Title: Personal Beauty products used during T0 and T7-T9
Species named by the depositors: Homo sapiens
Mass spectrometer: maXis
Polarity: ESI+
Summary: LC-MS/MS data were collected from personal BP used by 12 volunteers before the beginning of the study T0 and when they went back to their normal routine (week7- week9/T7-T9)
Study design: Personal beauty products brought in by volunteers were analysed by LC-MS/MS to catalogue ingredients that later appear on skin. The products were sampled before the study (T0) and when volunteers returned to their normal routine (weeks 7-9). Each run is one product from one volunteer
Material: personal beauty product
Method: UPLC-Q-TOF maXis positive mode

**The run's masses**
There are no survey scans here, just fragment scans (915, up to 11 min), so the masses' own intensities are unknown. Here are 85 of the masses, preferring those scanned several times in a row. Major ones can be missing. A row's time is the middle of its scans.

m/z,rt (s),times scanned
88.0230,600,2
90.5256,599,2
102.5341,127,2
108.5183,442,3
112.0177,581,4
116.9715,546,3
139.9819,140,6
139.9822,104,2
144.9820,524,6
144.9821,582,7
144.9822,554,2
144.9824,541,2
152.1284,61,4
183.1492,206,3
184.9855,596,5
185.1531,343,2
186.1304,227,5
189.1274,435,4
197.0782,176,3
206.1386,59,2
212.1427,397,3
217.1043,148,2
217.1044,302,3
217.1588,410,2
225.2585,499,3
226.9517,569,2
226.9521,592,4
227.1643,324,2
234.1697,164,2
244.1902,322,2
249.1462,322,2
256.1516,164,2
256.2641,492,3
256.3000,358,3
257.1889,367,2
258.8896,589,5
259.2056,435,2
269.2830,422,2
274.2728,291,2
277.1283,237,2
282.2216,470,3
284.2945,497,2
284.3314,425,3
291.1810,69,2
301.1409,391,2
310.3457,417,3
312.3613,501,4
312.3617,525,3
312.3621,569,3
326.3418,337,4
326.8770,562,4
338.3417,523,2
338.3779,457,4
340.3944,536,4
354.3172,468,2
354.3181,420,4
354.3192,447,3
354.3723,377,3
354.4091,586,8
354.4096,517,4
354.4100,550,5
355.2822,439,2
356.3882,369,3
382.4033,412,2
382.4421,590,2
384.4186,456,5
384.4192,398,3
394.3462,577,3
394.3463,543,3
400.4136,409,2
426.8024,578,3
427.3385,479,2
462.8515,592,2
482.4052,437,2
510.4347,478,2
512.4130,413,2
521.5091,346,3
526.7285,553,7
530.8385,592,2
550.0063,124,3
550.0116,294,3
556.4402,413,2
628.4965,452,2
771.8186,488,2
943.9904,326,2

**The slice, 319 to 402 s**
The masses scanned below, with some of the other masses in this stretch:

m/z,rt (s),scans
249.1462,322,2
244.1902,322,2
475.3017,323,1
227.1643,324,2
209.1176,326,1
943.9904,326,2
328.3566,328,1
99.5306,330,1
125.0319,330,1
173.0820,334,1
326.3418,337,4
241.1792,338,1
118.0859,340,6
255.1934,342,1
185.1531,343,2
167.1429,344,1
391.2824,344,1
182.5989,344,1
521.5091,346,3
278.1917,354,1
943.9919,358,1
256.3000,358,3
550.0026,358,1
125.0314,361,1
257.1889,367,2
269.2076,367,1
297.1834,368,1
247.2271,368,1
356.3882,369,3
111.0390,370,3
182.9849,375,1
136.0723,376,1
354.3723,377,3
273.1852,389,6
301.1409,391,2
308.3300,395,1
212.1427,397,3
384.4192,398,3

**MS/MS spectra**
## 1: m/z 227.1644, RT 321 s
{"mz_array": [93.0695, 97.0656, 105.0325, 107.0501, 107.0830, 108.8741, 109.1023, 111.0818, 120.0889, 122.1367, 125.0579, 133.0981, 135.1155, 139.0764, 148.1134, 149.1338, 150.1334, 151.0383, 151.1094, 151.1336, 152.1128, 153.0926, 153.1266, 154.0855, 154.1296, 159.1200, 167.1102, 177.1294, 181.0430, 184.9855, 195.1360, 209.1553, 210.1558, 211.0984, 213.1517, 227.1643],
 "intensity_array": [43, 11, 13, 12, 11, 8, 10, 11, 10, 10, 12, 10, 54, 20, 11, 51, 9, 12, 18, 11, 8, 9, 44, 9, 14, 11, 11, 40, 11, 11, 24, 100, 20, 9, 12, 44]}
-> [M+H]+ of C13H22O3; a weak lead is Methyl dihydrojasmonate, CCCCCC1C(=O)CCC1CC(=O)OC or something close to it.
Peak assignments:
93.0695 C7H9+
97.0656 C6H9O+
105.0325 C7H5O+
107.0501 C7H7O+
109.1023 C8H13+
135.1155 C10H15+
139.0764 C8H11O2+
149.1338 C11H17+
153.1266 C10H17O+
209.1553 C13H21O2+
227.1643 C13H23O3+ (precursor)

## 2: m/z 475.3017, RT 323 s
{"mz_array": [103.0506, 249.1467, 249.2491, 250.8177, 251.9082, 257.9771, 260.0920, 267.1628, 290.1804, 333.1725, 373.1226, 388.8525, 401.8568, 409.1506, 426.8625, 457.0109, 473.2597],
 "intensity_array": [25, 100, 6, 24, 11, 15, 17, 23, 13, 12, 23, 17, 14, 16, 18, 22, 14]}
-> Appears at about the same time as scan 1, and together they fit one molecule, C13H22O3, as [M+H]+ there and [2M+Na]+ here. So this ion is probably C26H44NaO6+.

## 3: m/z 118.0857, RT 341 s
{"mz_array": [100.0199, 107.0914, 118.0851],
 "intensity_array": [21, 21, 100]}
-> Best ion formula, uncertain: C5H12NO2+. A better scan would help confirm this.

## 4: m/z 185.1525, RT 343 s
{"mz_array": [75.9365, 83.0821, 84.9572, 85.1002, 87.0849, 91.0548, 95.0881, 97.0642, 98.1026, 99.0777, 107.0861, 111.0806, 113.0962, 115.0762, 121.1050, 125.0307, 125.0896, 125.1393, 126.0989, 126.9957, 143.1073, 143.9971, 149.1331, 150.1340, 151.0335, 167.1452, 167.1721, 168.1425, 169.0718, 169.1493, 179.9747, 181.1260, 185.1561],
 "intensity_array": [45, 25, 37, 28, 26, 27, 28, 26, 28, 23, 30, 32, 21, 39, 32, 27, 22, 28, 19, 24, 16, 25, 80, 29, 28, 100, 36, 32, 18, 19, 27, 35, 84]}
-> Formula: undetermined. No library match.

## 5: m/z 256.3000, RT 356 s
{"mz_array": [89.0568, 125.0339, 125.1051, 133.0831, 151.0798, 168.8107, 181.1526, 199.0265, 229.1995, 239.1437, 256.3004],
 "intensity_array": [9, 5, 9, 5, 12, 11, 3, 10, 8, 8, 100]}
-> Best ion formula, uncertain: C17H38N+.

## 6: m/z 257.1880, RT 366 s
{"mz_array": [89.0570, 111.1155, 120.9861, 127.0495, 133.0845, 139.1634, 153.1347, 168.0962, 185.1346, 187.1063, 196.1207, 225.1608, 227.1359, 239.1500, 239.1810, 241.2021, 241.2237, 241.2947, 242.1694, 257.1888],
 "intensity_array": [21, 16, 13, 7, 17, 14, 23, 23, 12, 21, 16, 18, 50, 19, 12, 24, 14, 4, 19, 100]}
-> Best ion formula, uncertain: C18H25O+. A better scan would help confirm this. Some main peaks are unassigned, so the spectrum may be mixed.

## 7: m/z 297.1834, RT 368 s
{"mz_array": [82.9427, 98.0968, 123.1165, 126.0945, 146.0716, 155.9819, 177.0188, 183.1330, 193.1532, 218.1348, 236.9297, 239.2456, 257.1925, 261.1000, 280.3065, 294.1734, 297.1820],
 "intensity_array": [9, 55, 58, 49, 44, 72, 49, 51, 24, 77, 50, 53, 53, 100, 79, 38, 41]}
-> Formula: undetermined. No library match.

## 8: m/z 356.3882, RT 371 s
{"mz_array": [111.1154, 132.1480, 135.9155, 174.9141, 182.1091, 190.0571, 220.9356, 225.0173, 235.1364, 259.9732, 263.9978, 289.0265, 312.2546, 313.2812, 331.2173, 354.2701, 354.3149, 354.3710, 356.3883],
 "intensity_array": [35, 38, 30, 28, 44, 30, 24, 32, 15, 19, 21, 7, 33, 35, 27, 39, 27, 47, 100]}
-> Formula: undetermined. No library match.

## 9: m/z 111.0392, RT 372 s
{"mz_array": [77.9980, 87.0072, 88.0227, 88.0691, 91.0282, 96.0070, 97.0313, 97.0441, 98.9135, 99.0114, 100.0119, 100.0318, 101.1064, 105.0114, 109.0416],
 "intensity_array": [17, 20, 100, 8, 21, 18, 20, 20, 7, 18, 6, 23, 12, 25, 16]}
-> Formula: undetermined. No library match.

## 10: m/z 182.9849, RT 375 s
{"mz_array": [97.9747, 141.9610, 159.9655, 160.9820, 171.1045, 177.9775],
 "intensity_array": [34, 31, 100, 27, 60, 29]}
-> Reads as inorganic or metal-containing ion. A better scan would help confirm this.

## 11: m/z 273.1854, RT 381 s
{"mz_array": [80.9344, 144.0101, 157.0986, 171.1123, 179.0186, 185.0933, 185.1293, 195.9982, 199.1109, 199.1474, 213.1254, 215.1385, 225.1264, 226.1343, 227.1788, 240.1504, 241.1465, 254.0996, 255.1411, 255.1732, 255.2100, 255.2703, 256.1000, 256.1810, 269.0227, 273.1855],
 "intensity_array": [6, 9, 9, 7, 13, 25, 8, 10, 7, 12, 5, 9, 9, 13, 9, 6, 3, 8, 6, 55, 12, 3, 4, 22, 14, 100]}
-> Tentatively Galaxolidone, CC1COC(=O)c2cc3c(cc21)C(C)(C)C(C)C3(C)C (C18H24O2, [M+H]+).

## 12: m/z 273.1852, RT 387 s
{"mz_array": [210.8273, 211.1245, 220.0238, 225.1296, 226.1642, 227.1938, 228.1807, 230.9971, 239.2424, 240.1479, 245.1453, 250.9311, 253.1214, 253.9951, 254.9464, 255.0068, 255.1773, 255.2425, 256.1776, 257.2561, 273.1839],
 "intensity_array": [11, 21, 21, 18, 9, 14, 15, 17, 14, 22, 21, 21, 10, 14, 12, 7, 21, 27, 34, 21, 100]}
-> Best ion formula, uncertain: C18H25O2+. A better scan would help confirm this. Some main peaks are unassigned, so the spectrum may be mixed.

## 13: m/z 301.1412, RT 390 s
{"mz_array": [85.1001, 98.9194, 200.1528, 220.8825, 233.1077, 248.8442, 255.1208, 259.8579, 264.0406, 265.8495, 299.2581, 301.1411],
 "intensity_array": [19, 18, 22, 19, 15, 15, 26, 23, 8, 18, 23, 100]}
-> Best ion formula, uncertain: C16H22NaO4+. This ion alone may not settle the call.

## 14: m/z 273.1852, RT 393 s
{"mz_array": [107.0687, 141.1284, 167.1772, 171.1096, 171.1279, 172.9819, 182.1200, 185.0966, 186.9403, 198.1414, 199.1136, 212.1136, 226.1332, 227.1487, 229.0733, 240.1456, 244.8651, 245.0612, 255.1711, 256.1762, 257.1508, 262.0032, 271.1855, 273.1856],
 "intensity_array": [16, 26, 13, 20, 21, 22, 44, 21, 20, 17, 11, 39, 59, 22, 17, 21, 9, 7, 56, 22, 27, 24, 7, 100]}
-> Composition C18H25O2+; not identified further. A better scan would help confirm this.

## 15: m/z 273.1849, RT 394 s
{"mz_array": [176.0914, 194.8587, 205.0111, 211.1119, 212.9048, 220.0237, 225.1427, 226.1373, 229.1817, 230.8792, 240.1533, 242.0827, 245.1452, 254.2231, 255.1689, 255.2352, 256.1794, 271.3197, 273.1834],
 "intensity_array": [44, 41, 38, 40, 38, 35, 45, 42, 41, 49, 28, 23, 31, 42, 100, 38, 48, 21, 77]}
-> Best ion formula, uncertain: C18H25O2+. A better scan would help confirm this. Some main peaks are unassigned, so the spectrum may be mixed.

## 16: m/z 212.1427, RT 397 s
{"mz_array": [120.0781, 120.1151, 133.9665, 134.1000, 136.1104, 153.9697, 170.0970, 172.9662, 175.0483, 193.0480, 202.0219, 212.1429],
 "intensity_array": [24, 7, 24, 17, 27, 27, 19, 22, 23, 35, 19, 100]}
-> Best ion formula, uncertain: C15H18N+. A better scan would help confirm this. Some main peaks are unassigned, so the spectrum may be mixed.

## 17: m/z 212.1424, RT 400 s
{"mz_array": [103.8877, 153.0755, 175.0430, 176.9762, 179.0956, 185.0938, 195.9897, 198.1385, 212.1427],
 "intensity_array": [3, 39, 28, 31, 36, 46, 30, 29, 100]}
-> Best ion formula, uncertain: C15H18N+. A better scan would help confirm this. Some main peaks are unassigned, so the spectrum may be mixed.

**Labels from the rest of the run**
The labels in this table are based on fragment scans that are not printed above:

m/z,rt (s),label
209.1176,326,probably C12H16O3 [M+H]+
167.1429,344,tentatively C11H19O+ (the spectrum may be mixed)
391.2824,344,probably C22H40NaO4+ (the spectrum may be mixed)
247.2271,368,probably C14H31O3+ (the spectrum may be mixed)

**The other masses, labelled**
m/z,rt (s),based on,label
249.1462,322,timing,probably [M+Na]+ of the molecule that gives 227.1643 (tentatively Methyl dihydrojasmonate or an isomer)
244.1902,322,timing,probably [M+NH4]+ of the molecule that gives 227.1643 (tentatively Methyl dihydrojasmonate or an isomer)
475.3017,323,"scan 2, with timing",probably [2M+Na]+ of the molecule that gives 227.1643 (tentatively Methyl dihydrojasmonate or an isomer)
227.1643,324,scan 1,"tentatively Methyl dihydrojasmonate or an isomer, C13H22O3 [M+H]+"
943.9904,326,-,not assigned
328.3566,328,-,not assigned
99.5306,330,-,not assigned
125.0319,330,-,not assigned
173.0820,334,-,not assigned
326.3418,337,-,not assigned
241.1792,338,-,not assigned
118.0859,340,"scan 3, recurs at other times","tentatively C5H12NO2+ (perhaps background, or a peak's tail)"
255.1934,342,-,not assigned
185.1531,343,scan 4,not assigned
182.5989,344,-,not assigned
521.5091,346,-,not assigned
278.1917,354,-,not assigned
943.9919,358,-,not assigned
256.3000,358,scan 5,tentatively C17H38N+
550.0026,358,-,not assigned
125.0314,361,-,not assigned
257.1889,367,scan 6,tentatively C18H25O+ (the spectrum may be mixed)
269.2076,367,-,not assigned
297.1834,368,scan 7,not assigned
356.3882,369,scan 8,not assigned
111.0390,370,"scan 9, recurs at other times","not assigned (perhaps background, or a peak's tail)"
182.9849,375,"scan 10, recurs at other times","probably an inorganic or metal-containing ion (perhaps background, or a peak's tail)"
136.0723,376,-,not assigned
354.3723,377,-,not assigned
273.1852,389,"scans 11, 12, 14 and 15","tentatively Galaxolidone, C18H24O2 [M+H]+, usually a lab contaminant"
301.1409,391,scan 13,tentatively C16H22NaO4+
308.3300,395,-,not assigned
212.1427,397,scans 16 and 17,tentatively C15H18N+ (the spectrum may be mixed)
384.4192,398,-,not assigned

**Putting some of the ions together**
- At 324 s, 4 masses probably come from one molecule, tentatively Methyl dihydrojasmonate or an isomer (C13H22O3): 227.1643 [M+H]+, 249.1462 [M+Na]+, 244.1902 [M+NH4]+ and 475.3017 [2M+Na]+.